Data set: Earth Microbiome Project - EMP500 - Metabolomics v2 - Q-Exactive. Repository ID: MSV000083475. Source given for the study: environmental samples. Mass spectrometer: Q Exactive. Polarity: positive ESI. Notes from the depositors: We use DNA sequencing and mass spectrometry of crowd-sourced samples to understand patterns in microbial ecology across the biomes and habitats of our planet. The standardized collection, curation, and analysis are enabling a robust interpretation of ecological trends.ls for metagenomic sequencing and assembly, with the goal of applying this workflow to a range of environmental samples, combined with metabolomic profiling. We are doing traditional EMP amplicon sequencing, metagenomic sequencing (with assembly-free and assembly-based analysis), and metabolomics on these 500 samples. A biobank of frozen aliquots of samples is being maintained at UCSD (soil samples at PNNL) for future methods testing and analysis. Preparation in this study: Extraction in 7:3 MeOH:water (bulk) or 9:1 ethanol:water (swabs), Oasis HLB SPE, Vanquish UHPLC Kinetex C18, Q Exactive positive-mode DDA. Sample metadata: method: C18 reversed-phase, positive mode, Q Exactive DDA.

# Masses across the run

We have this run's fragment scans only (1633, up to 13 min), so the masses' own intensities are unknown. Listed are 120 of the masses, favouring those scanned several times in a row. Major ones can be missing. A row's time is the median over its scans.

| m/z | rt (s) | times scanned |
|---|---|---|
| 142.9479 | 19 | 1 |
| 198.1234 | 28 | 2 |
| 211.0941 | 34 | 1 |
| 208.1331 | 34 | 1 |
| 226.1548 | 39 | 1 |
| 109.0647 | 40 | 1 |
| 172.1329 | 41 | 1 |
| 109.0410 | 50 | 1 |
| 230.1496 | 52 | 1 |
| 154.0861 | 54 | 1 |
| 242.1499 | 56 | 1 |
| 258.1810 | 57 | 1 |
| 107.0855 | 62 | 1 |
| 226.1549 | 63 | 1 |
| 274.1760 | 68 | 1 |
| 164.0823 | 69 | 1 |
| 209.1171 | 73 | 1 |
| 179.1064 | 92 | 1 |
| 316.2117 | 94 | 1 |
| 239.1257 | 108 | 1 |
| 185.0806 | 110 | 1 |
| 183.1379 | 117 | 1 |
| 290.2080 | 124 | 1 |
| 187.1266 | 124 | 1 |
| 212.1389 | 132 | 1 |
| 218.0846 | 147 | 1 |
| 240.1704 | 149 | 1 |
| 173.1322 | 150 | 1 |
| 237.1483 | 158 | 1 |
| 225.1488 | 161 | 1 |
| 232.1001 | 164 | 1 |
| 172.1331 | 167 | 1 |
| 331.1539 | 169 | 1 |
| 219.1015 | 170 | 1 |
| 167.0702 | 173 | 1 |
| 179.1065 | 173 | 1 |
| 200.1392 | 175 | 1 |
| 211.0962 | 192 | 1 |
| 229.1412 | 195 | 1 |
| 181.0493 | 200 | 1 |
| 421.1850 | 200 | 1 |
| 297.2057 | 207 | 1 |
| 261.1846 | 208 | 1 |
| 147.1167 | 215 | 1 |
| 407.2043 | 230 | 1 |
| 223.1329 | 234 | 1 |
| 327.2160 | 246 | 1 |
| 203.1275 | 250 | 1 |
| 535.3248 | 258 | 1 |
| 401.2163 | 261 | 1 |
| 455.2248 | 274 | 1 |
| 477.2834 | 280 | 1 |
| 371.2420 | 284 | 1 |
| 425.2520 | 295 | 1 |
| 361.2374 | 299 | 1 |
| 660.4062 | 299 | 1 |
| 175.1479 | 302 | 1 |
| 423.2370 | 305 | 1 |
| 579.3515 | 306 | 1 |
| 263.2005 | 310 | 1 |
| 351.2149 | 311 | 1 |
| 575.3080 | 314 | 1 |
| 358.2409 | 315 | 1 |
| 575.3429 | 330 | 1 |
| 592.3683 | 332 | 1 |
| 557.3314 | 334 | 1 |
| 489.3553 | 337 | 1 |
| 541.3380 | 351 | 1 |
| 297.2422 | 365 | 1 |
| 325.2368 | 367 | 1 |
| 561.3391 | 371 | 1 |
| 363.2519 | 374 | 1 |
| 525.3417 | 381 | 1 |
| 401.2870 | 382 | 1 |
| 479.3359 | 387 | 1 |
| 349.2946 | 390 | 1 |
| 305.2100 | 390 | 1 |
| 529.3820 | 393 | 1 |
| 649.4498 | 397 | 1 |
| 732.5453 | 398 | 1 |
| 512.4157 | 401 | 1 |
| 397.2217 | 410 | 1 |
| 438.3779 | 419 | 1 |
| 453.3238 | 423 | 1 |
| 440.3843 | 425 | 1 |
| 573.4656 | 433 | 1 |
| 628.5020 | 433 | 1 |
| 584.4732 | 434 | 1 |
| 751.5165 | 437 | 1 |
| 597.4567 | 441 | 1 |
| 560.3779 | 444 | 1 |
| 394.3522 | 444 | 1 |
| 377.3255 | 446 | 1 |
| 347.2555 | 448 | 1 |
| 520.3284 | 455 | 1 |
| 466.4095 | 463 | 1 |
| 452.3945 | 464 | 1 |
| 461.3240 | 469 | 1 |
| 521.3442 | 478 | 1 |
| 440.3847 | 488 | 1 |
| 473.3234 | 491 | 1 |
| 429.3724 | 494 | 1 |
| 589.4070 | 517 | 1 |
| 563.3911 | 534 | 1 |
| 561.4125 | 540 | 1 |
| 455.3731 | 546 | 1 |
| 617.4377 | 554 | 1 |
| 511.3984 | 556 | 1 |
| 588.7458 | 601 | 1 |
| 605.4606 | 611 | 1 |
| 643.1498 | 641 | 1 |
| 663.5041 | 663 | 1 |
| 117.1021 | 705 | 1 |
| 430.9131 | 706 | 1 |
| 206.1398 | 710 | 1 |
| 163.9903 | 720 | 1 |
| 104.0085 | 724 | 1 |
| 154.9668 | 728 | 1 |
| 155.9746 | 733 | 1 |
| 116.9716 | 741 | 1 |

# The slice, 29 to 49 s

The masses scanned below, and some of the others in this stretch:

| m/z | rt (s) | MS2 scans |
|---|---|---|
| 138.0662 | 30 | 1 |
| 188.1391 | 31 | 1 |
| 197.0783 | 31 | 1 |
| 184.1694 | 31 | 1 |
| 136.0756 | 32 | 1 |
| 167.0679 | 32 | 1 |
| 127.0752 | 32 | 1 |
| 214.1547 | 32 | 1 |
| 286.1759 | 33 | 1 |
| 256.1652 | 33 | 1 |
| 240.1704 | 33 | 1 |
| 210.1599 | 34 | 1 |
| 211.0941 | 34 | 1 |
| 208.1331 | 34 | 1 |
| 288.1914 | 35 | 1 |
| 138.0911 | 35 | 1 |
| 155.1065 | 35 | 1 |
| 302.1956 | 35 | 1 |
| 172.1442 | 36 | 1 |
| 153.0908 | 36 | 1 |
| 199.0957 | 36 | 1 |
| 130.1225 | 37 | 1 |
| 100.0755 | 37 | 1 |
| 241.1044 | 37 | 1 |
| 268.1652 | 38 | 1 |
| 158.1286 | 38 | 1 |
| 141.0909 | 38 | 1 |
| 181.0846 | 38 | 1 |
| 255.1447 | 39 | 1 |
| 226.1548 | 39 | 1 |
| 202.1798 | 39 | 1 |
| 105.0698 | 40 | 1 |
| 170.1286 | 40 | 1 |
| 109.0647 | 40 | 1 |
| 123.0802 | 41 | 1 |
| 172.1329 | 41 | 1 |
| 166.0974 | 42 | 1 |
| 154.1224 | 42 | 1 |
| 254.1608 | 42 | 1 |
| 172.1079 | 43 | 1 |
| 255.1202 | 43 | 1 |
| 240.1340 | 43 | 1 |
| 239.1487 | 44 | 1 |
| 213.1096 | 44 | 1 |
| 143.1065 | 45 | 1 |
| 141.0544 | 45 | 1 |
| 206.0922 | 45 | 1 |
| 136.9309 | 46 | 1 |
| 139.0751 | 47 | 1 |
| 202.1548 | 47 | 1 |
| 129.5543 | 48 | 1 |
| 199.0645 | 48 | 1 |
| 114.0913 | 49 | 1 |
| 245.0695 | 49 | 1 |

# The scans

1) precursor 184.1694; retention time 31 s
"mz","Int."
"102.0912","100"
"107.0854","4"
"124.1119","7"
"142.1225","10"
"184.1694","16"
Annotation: C11H22NO+; most likely C11H21NO as [M+H]+. No structure assigned. (p = 0.70).
Ranked candidates for C11H23NO2 [M+H-H2O]+:
- 13% 4-Hydroxy-1-(2-hydroxyethyl)-2,2,6,6-tetramethylpiperidine, CC1(C)CC(O)CC(C)(C)N1CCO
- 87% other
Fragment ions:
- 102.0912: C5H12NO+ loss of C6H10
- 124.1119: C8H14N+ loss of C3H8O
- 142.1225: C8H16NO+ loss of C3H6
- 184.1694: C11H22NO+ (precursor)

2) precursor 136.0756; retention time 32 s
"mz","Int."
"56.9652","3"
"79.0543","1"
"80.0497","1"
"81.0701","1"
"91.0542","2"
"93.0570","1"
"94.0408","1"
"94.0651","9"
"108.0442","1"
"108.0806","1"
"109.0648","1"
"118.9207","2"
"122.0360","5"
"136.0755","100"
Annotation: Ion formula C8H10NO+; adduct and structure open. (p = 0.98).
Fragment ions:
- 79.0543: C6H7+ loss of C2H3NO
- 80.0497: C5H6N+ loss of C3H4O
- 81.0701: C6H9+ loss of C2HNO
- 91.0542: C7H7+ loss of CH3NO
- 94.0408: C6H6O+•
- 94.0651: C6H8N+ loss of C2H2O
- 108.0442: C6H6NO+ loss of C2H4
- 108.0806: C7H10N+ loss of CO
- 109.0648: C7H9O+ loss of HCN
- 136.0755: C8H10NO+ (precursor)

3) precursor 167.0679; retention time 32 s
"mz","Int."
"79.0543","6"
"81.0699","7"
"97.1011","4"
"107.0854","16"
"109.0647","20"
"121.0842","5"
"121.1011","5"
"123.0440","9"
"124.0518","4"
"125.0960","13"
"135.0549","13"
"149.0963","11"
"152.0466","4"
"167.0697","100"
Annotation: C9H11O3+; most likely C9H10O3 as [M+H]+. No structure assigned. (p = 0.78).
Fragment ions:
- 79.0543: C6H7+ loss of C3H4O3
- 81.0699: C6H9+ loss of C3H2O3
- 109.0647: C7H9O+ loss of C2H2O2
- 123.0440: C7H7O2+ loss of C2H4O
- 124.0518: C7H8O2+•
- 152.0466: C8H8O3+•
- 167.0697: C9H11O3+ (precursor)

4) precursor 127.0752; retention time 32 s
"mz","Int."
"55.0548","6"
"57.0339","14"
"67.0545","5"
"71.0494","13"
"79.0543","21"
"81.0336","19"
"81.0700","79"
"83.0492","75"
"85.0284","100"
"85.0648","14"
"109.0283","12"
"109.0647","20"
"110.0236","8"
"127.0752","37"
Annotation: C7H11O2+; most likely C7H10O2 as [M+H]+. No structure assigned. (p = 0.78).
Ranked candidates for C7H10O2 [M+H]+:
- 8% 2-oxohept-3-enal, CCCC=CC(=O)C=O
- 6% 5-propylfuran-3-one, CCCC1=CC(=O)CO1
- 4% 2-propylbut-2-enedial, CCCC(C=O)=CC=O
- 4% 4-oxohept-2-enal, CCCC(=O)C=CC=O
- 78% other
Fragment ions:
- 55.0548: C4H7+ loss of C3H4O2
- 57.0339: C3H5O+ loss of C4H6O
- 67.0545: C5H7+ loss of C2H4O2
- 71.0494: C4H7O+ loss of C3H4O
- 79.0543: C6H7+ loss of CH4O2
- 81.0336: C5H5O+ loss of C2H6O
- 81.0700: C6H9+ loss of CH2O2
- 83.0492: C5H7O+ loss of C2H4O
- 85.0284: C4H5O2+ loss of C3H6
- 85.0648: C5H9O+ loss of C2H2O
- 109.0647: C7H9O+ loss of H2O
- 127.0752: C7H11O2+ (precursor)

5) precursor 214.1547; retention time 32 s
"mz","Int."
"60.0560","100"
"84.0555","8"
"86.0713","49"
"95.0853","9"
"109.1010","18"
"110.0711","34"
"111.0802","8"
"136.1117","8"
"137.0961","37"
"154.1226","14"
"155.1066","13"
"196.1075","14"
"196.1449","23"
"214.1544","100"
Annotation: Ion formula C10H20N3O2+; adduct and structure open. (p = 0.92).
Fragment ions:
- 84.0555: C3H6N3+
- 86.0713: C3H8N3+
- 95.0853: C7H11+
- 109.1010: C8H13+
- 110.0711: C5H8N3+
- 111.0802: C7H11O+
- 136.1117: C9H14N+ loss of CH6N2O2
- 137.0961: C9H13O+ loss of CH7N3O
- 154.1226: C9H16NO+ loss of CH4N2O
- 155.1066: C9H15O2+ loss of CH5N3
- 196.1449: C10H18N3O+ loss of H2O
- 214.1544: C10H20N3O2+ (precursor)

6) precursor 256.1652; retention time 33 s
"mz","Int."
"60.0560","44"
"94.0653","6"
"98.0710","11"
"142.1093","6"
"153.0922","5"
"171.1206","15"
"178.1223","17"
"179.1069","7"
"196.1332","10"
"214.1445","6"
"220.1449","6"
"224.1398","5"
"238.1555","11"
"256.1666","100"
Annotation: Ion formula probably C12H22N3O3+. (p = 0.65).
Fragment ions:
- 94.0653: C6H8N+
- 98.0710: C4H8N3+
- 178.1223: C11H16NO+ loss of CH6N2O2
- 179.1069: C11H15O2+ loss of CH7N3O
- 196.1332: C11H18NO2+ loss of CH4N2O
- 214.1445: C11H20NO3+ loss of CH2N2
- 220.1449: C12H18N3O+ loss of 2 H2O
- 224.1398: C11H18N3O2+ loss of CH4O
- 238.1555: C12H20N3O2+ loss of H2O
- 256.1666: C12H22N3O3+ (precursor)

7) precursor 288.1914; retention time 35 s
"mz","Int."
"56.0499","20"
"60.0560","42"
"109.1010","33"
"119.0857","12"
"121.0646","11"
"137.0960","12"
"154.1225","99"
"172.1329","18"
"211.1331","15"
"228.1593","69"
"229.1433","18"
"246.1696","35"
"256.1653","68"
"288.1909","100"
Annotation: Ion formula probably C13H26N3O4+. (p = 0.70).
Fragment ions:
- 56.0499: C3H6N+
- 109.1010: C8H13+
- 119.0857: C9H11+
- 121.0646: C8H9O+
- 137.0960: C9H13O+
- 154.1225: C9H16NO+
- 172.1329: C9H18NO2+
- 211.1331: C12H19O3+ loss of CH7N3O
- 228.1593: C12H22NO3+ loss of CH4N2O
- 229.1433: C12H21O4+ loss of CH5N3
- 246.1696: C12H24NO4+ loss of CH2N2
- 256.1653: C12H22N3O3+ loss of CH4O
- 288.1909: C13H26N3O4+ (precursor)

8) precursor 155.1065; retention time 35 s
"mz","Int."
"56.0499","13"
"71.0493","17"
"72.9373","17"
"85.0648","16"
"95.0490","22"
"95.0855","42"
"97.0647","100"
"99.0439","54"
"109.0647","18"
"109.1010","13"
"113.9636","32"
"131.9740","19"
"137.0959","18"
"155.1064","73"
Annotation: Ion formula C9H15O2+; adduct and structure open. (p = 1.00).
Fragment ions:
- 71.0493: C4H7O+ loss of C5H8O
- 85.0648: C5H9O+ loss of C4H6O
- 95.0490: C6H7O+ loss of C3H8O
- 95.0855: C7H11+ loss of C2H4O2
- 97.0647: C6H9O+ loss of C3H6O
- 99.0439: C5H7O2+ loss of C4H8
- 109.0647: C7H9O+ loss of C2H6O
- 109.1010: C8H13+ loss of CH2O2
- 137.0959: C9H13O+ loss of H2O
- 155.1064: C9H15O2+ (precursor)

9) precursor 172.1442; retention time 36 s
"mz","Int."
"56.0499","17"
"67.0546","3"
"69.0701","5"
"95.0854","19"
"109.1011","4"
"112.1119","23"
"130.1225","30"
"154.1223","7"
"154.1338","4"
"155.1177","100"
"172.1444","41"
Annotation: Ion formula C8H18N3O+; adduct and structure open. (p = 0.99).
Fragment ions:
- 56.0499: C3H6N+
- 69.0701: C5H9+
- 95.0854: C7H11+ loss of CH7N3O
- 112.1119: C7H14N+ loss of CH4N2O
- 130.1225: C7H16NO+ loss of CH2N2
- 155.1177: C8H15N2O+ loss of NH3
- 172.1444: C8H18N3O+ (precursor)

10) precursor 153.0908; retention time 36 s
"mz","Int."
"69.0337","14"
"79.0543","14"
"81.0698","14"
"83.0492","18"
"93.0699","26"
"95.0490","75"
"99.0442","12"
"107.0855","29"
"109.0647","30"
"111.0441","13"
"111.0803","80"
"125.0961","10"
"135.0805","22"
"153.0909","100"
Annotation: Ion formula C9H13O2+; adduct and structure open. (p = 1.00).
Fragment ions:
- 69.0337: C4H5O+ loss of C5H8O
- 79.0543: C6H7+ loss of C3H6O2
- 81.0698: C6H9+ loss of C3H4O2
- 83.0492: C5H7O+ loss of C4H6O
- 93.0699: C7H9+ loss of C2H4O2
- 95.0490: C6H7O+ loss of C3H6O
- 99.0442: C5H7O2+ loss of C4H6
- 107.0855: C8H11+ loss of CH2O2
- 109.0647: C7H9O+ loss of C2H4O
- 111.0441: C6H7O2+ loss of C3H6
- 111.0803: C7H11O+ loss of C2H2O
- 135.0805: C9H11O+ loss of H2O
- 153.0909: C9H13O2+ (precursor)

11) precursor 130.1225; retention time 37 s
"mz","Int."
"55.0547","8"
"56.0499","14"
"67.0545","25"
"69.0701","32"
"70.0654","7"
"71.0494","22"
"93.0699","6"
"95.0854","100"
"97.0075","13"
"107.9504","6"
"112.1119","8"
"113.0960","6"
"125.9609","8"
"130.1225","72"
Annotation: Ion formula C7H16NO+; adduct and structure open. (p = 0.99).
Fragment ions:
- 55.0547: C4H7+ loss of C3H9NO
- 56.0499: C3H6N+ loss of C4H10O
- 67.0545: C5H7+
- 69.0701: C5H9+ loss of C2H7NO
- 70.0654: C4H8N+ loss of C3H8O
- 71.0494: C4H7O+ loss of C3H9N
- 95.0854: C7H11+ loss of H2O + NH3
- 112.1119: C7H14N+ loss of H2O
- 113.0960: C7H13O+ loss of NH3
- 130.1225: C7H16NO+ (precursor)

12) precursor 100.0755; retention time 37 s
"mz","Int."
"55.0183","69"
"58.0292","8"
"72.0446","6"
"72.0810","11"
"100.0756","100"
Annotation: C5H10NO+; most likely C5H9NO as [M+H]+. No structure assigned. (p = 0.71).
Ranked candidates for C5H9NO [M+H]+:
- 24% N,N-dimethylprop-2-enamide, C=CC(=O)N(C)C
- 76% other
Fragment ions:
- 55.0183: C3H3O+ loss of C2H7N
- 58.0292: C2H4NO+ loss of C3H6
- 72.0446: C3H6NO+ loss of C2H4
- 72.0810: C4H10N+ loss of CO
- 100.0756: C5H10NO+ (precursor)

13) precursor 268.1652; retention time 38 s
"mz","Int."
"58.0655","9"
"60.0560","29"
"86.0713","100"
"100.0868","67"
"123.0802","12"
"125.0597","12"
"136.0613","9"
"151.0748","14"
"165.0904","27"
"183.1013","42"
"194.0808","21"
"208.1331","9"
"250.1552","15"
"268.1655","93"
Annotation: C13H22N3O3+; most likely C13H21N3O3 as [M+H]+. No structure assigned. A better scan would help confirm this. (p = 0.73).
Fragment ions:
- 58.0655: C3H8N+
- 86.0713: C3H8N3+
- 100.0868: C4H10N3+
- 123.0802: C8H11O+
- 125.0597: C7H9O2+
- 151.0748: C9H11O2+
- 165.0904: C10H13O2+
- 183.1013: C10H15O3+ loss of C3H7N3
- 194.0808: C10H12NO3+ loss of C3H10N2
- 208.1331: C12H18NO2+ loss of CH4N2O
- 250.1552: C13H20N3O2+ loss of H2O
- 268.1655: C13H22N3O3+ (precursor)

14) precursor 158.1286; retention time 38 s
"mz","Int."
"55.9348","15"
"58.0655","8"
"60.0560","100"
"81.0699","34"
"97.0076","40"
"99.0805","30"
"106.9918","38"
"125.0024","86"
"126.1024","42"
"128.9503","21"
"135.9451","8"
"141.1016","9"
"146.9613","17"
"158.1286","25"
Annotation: Ion formula probably C7H16N3O+.

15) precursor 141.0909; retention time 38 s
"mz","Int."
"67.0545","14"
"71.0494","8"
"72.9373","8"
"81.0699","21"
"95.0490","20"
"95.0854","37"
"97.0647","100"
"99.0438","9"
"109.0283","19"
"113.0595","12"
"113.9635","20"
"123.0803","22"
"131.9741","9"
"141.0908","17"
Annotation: Ion formula C8H13O2+; adduct and structure open. (p = 1.00).
Fragment ions:
- 67.0545: C5H7+ loss of C3H6O2
- 71.0494: C4H7O+ loss of C4H6O
- 81.0699: C6H9+ loss of C2H4O2
- 95.0490: C6H7O+ loss of C2H6O
- 95.0854: C7H11+ loss of CH2O2
- 97.0647: C6H9O+ loss of C2H4O
- 99.0438: C5H7O2+ loss of C3H6
- 113.0595: C6H9O2+ loss of C2H4
- 123.0803: C8H11O+ loss of H2O
- 141.0908: C8H13O2+ (precursor)

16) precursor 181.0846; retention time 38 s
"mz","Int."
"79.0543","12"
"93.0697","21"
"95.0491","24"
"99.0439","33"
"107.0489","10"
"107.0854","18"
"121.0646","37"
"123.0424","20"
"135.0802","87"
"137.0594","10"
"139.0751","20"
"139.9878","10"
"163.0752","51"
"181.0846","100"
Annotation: Precursor loses H2O to 163.0752, C2H2O to 139.0751, CH2O2 to 135.0802, C2H4O2 to 121.0646. By mass alone: 139.0751 C8H11O2+, 135.0802 C9H11O+, 121.0646 C8H9O+, 107.0854 C8H11+, 107.0489 C7H7O+, 99.0439 C5H7O2+, 95.0491 C6H7O+, 93.0697 C7H9+, 79.0543 C6H7+. No formula scored well. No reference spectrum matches.

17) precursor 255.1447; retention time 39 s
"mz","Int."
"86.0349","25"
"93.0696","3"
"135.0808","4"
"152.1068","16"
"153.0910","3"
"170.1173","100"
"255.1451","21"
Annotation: Formula C11H18N4O3 ([M+H]+), rings plus double bonds: 5. No structure assigned.
Fragment ions:
- 152.1068: C9H14NO+
- 170.1173: C9H16NO2+ loss of C2H3N3O
- 255.1451: C11H19N4O3+ (precursor)

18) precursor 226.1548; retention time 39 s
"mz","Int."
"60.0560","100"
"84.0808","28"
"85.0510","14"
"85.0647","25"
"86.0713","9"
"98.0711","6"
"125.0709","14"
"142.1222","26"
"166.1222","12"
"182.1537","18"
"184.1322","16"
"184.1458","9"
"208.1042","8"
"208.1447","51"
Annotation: C11H20N3O2+; most likely C11H19N3O2 as [M+H]+. No structure assigned. (p = 0.82).
Ranked candidates for C11H19N3O2 [M+H]+:
- 48% C=CCCC(=O)NC(=N)NC(=O)CC(C)C
- 52% other
Fragment ions:
- 84.0808: C5H10N+
- 85.0647: C5H9O+
- 86.0713: C3H8N3+
- 98.0711: C4H8N3+
- 125.0709: C6H9N2O+
- 142.1222: C8H16NO+ loss of C3H4N2O
- 166.1222: C10H16NO+ loss of CH4N2O
- 184.1322: C10H18NO2+ loss of CH2N2
- 208.1447: C11H18N3O+ loss of H2O

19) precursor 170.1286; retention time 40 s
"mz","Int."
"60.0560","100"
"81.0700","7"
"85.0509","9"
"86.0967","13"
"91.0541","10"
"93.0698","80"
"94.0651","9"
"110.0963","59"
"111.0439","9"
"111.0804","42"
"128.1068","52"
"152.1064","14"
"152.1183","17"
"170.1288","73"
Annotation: Ion formula C8H16N3O+; adduct and structure open. (p = 0.99).
Fragment ions:
- 81.0700: C6H9+ loss of C2H7N3O
- 86.0967: C5H12N+ loss of C3H4N2O
- 91.0541: C7H7+
- 93.0698: C7H9+ loss of CH7N3O
- 94.0651: C6H8N+ loss of C2H8N2O
- 110.0963: C7H12N+ loss of CH4N2O
- 111.0804: C7H11O+ loss of CH5N3
- 128.1068: C7H14NO+ loss of CH2N2
- 152.1183: C8H14N3+ loss of H2O
- 170.1288: C8H16N3O+ (precursor)

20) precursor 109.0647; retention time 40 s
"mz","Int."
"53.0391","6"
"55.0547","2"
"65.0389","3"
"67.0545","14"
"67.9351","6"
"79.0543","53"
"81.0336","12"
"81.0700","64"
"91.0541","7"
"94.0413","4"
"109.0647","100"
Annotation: Ion formula C7H9O+; adduct and structure open. (p = 1.00).
Fragment ions:
- 53.0391: C4H5+ loss of C3H4O
- 65.0389: C5H5+ loss of C2H4O
- 67.0545: C5H7+ loss of C2H2O
- 79.0543: C6H7+ loss of CH2O
- 81.0336: C5H5O+ loss of C2H4
- 81.0700: C6H9+ loss of CO
- 91.0541: C7H7+ loss of H2O
- 109.0647: C7H9O+ (precursor)

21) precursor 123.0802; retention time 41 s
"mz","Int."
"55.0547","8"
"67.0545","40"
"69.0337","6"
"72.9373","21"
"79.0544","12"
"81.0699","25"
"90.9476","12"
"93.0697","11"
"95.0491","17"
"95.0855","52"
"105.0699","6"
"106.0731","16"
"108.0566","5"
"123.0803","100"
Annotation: Ion formula C8H11O+; adduct and structure open. (p = 1.00).
Fragment ions:
- 55.0547: C4H7+ loss of C4H4O
- 67.0545: C5H7+ loss of C3H4O
- 69.0337: C4H5O+ loss of C4H6
- 79.0544: C6H7+ loss of C2H4O
- 81.0699: C6H9+ loss of C2H2O
- 93.0697: C7H9+ loss of CH2O
- 95.0491: C6H7O+ loss of C2H4
- 95.0855: C7H11+ loss of CO
- 105.0699: C8H9+ loss of H2O
- 123.0803: C8H11O+ (precursor)

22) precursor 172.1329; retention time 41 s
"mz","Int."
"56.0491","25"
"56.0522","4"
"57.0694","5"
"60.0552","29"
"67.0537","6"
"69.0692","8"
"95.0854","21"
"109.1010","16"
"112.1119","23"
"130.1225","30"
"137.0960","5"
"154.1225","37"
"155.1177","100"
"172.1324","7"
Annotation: Ion formula C9H18NO2+; adduct and structure open. (p = 0.94).
Fragment ions:
- 56.0491: C3H6N+
- 57.0694: C4H9+
- 67.0537: C5H7+
- 69.0692: C5H9+
- 95.0854: C7H11+ loss of C2H7NO2
- 109.1010: C8H13+ loss of CH5NO2
- 112.1119: C7H14N+ loss of C2H4O2
- 130.1225: C7H16NO+ loss of C2H2O
- 137.0960: C9H13O+ loss of H2O + NH3
- 154.1225: C9H16NO+ loss of H2O
- 172.1324: C9H18NO2+ (precursor)

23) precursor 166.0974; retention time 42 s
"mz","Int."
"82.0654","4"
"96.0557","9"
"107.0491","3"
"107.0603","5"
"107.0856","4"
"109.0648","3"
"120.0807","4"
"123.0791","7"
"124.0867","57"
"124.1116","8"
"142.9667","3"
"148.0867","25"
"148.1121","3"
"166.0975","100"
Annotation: C8H12N3O+; most likely C8H11N3O as [M+H]+. No structure assigned. (p = 0.84).
Fragment ions:
- 82.0654: C5H8N+ loss of C3H4N2O
- 96.0557: C4H6N3+ loss of C4H6O
- 107.0491: C7H7O+ loss of CH5N3
- 107.0603: C6H7N2+ loss of C2H5NO
- 109.0648: C7H9O+ loss of CH3N3
- 123.0791: C6H9N3+•
- 124.0867: C6H10N3+ loss of C2H2O
- 148.0867: C8H10N3+ loss of H2O
- 166.0975: C8H12N3O+ (precursor)

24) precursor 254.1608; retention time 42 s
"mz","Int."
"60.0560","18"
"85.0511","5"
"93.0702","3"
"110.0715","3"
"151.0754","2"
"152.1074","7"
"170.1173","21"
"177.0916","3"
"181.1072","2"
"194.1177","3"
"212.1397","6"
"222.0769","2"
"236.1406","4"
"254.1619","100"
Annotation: Ion formula probably C11H20N5O2+. This ion alone may not settle the call. (p = 0.76).
Fragment ions:
- 93.0702: C7H9+
- 110.0715: C5H8N3+
- 152.1074: C9H14NO+
- 170.1173: C9H16NO2+ loss of C2H4N4
- 181.1072: C8H13N4O+ loss of C3H7NO
- 212.1397: C10H18N3O2+ loss of CH2N2
- 254.1619: C11H20N5O2+ (precursor)

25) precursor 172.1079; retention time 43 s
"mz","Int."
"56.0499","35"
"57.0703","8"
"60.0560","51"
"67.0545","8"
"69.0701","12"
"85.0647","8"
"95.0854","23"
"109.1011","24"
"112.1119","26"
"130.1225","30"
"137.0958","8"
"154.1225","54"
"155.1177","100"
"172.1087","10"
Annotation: C7H14N3O2+; most likely C7H13N3O2 as [M+H]+. No structure assigned.

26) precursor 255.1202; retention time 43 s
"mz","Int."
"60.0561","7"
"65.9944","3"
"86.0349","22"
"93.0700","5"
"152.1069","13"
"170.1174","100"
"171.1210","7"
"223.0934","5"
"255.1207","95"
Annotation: By mass alone: 152.1069 C9H14NO+. No formula scored well. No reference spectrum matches.

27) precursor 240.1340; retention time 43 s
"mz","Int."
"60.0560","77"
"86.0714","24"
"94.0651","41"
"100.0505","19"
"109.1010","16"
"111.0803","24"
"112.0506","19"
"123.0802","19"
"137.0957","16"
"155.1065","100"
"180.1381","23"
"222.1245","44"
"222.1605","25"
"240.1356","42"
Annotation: C11H18N3O3+; most likely C11H17N3O3 as [M+H]+. No structure assigned. (p = 0.82).
Fragment ions:
- 86.0714: C3H8N3+
- 94.0651: C6H8N+
- 100.0505: C3H6N3O+
- 109.1010: C8H13+
- 111.0803: C7H11O+
- 112.0506: C4H6N3O+
- 123.0802: C8H11O+
- 137.0957: C9H13O+
- 155.1065: C9H15O2+ loss of C2H3N3O
- 222.1245: C11H16N3O2+ loss of H2O
- 240.1356: C11H18N3O3+ (precursor)

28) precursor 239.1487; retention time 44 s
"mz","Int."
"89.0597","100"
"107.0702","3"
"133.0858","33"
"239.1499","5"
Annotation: [M+H]+ of C10H22O6, probably pentaethylene glycol, OCCOCCOCCOCCOCCO. (p = 0.90). Likely class: Organooxygen compounds.
Ranked candidates for C10H22O6 [M+H]+:
- 90% pentaethylene glycol, OCCOCCOCCOCCOCCO
- 10% other
Fragment ions:
- 89.0597: C4H9O2+
- 133.0858: C6H13O3+
- 239.1499: C10H23O6+ (precursor)

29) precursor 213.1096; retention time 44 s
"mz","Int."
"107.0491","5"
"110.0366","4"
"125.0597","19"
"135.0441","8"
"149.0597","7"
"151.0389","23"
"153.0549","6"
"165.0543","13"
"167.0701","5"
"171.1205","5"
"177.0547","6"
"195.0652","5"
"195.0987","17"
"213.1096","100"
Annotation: Ion formula probably C9H18NaO4+. The call may need more than this one scan.

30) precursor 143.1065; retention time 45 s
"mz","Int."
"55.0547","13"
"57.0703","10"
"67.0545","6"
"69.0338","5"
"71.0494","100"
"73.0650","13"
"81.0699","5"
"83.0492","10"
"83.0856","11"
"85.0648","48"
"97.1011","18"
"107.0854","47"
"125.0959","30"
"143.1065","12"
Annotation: C8H15O2+; most likely C8H14O2 as [M+H]+. No structure assigned. (p = 0.89).
Fragment ions:
- 55.0547: C4H7+ loss of C4H8O2
- 57.0703: C4H9+ loss of C4H6O2
- 67.0545: C5H7+ loss of C3H8O2
- 69.0338: C4H5O+ loss of C4H10O
- 71.0494: C4H7O+ loss of C4H8O
- 73.0650: C4H9O+ loss of C4H6O
- 81.0699: C6H9+ loss of C2H6O2
- 83.0492: C5H7O+ loss of C3H8O
- 83.0856: C6H11+ loss of C2H4O2
- 85.0648: C5H9O+ loss of C3H6O
- 97.1011: C7H13+ loss of CH2O2
- 107.0854: C8H11+ loss of 2 H2O
- 143.1065: C8H15O2+ (precursor)

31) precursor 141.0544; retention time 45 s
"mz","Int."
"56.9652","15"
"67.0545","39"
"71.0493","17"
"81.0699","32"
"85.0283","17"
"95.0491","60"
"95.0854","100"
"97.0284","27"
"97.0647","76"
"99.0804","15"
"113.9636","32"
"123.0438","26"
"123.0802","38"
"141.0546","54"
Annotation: C7H9O3+; most likely C7H8O3 as [M+H]+. No structure assigned. (p = 0.93).
Fragment ions:
- 67.0545: C5H7+ loss of C2H2O3
- 71.0493: C4H7O+ loss of C3H2O2
- 85.0283: C4H5O2+ loss of C3H4O
- 95.0491: C6H7O+ loss of CH2O2
- 97.0284: C5H5O2+ loss of C2H4O
- 97.0647: C6H9O+ loss of CO2
- 123.0438: C7H7O2+ loss of H2O
- 141.0546: C7H9O3+ (precursor)

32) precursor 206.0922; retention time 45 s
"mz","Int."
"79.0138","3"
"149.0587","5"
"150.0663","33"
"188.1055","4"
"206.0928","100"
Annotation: C10H12N3O2+; most likely C10H11N3O2 as [M+H]+. No structure assigned. (p = 0.92).
Fragment ions:
- 149.0587: C9H9O2+ loss of CH3N3
- 150.0663: C7H8N3O+ loss of C3H4O
- 206.0928: C10H12N3O2+ (precursor)

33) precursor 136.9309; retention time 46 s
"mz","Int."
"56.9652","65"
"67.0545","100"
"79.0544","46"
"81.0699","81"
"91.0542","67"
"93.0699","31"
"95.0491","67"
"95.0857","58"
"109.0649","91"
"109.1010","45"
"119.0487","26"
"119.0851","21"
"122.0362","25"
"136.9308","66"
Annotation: Precursor loses HPO3 to 56.9652. No formula scored well. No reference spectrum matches.

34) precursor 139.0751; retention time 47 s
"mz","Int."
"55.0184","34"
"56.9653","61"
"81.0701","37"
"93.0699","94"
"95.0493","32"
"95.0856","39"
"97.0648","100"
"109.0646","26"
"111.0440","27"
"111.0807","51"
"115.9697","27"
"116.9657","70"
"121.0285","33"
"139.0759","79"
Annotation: Ion formula C8H11O2+; adduct and structure open. (p = 1.00).
Fragment ions:
- 55.0184: C3H3O+ loss of C5H8O
- 81.0701: C6H9+ loss of C2H2O2
- 93.0699: C7H9+ loss of CH2O2
- 95.0493: C6H7O+ loss of C2H4O
- 95.0856: C7H11+ loss of CO2
- 97.0648: C6H9O+ loss of C2H2O
- 109.0646: C7H9O+ loss of CH2O
- 111.0440: C6H7O2+ loss of C2H4
- 111.0807: C7H11O+ loss of CO
- 139.0759: C8H11O2+ (precursor)

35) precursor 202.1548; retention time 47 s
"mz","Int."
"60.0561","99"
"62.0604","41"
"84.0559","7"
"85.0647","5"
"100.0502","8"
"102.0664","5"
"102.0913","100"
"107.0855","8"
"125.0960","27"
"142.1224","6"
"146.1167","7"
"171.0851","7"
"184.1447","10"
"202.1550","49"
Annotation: C9H20N3O2+; most likely C9H19N3O2 as [M+H]+. No structure assigned. (p = 0.86).
Fragment ions:
- 62.0604: C2H8NO+
- 84.0559: C3H6N3+
- 85.0647: C5H9O+
- 100.0502: C3H6N3O+
- 102.0664: C3H8N3O+
- 102.0913: C5H12NO+
- 107.0855: C8H11+
- 142.1224: C8H16NO+ loss of CH4N2O
- 146.1167: C7H16NO2+ loss of C2H4N2
- 184.1447: C9H18N3O+ loss of H2O
- 202.1550: C9H20N3O2+ (precursor)

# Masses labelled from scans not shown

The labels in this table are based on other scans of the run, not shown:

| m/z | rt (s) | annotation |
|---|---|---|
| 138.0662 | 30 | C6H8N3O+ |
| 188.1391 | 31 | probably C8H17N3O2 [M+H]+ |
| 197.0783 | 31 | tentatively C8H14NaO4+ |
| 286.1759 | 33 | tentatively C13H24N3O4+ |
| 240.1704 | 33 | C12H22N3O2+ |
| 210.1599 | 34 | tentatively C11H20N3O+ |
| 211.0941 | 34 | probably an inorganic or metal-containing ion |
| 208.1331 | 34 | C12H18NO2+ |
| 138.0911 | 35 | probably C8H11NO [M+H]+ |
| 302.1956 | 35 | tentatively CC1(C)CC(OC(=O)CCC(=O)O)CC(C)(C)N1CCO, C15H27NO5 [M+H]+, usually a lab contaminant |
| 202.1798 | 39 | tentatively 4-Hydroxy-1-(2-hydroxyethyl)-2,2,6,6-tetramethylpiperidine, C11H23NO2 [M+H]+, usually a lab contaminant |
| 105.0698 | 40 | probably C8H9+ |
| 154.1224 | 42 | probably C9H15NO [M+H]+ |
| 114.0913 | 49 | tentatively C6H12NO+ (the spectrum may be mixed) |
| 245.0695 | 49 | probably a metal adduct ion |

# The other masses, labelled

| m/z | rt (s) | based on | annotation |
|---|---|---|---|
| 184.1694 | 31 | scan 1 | probably C11H21NO [M+H]+ |
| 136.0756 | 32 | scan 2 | C8H10NO+ |
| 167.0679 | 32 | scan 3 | probably C9H10O3 [M+H]+ |
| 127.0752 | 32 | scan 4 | probably C7H10O2 [M+H]+ |
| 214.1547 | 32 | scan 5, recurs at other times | C10H20N3O2+ (perhaps background, or a peak's tail) |
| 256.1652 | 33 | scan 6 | tentatively C12H22N3O3+ |
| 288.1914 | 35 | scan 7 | tentatively C13H26N3O4+ |
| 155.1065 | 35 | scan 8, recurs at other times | C9H15O2+ (perhaps background, or a peak's tail) |
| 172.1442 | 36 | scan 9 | C8H18N3O+ |
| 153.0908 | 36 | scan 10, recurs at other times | C9H13O2+ (perhaps background, or a peak's tail) |
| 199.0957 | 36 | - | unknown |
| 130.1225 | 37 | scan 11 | C7H16NO+ |
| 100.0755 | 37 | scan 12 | probably C5H9NO [M+H]+ |
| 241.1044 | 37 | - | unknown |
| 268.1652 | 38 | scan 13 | probably C13H21N3O3 [M+H]+ |
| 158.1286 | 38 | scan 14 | tentatively C7H16N3O+ |
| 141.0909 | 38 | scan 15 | C8H13O2+ |
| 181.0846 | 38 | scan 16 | unknown |
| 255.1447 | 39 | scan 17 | probably C11H18N4O3 [M+H]+ |
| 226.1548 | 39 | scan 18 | probably C11H19N3O2 [M+H]+ |
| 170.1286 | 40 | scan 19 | C8H16N3O+ |
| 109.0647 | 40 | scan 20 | C7H9O+ |
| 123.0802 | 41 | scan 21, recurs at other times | C8H11O+ (perhaps background, or a peak's tail) |
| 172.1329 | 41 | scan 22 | C9H18NO2+ |
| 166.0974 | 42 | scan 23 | probably C8H11N3O [M+H]+ |
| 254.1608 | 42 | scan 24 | tentatively C11H20N5O2+ |
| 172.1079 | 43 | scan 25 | probably C7H13N3O2 [M+H]+ |
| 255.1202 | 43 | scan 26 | unknown |
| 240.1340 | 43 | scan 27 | probably C11H17N3O3 [M+H]+ |
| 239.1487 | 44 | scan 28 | likely pentaethylene glycol, C10H22O6 [M+H]+, usually a lab contaminant |
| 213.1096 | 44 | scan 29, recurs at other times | tentatively C9H18NaO4+ (perhaps background, or a peak's tail) |
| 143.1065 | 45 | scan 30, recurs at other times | probably C8H14O2 [M+H]+ (perhaps background, or a peak's tail) |
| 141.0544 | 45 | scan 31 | probably C7H8O3 [M+H]+ |
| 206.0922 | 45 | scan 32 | probably C10H11N3O2 [M+H]+ |
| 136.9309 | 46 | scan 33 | unknown |
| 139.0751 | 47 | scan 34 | C8H11O2+ |
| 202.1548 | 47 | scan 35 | probably C9H19N3O2 [M+H]+ |
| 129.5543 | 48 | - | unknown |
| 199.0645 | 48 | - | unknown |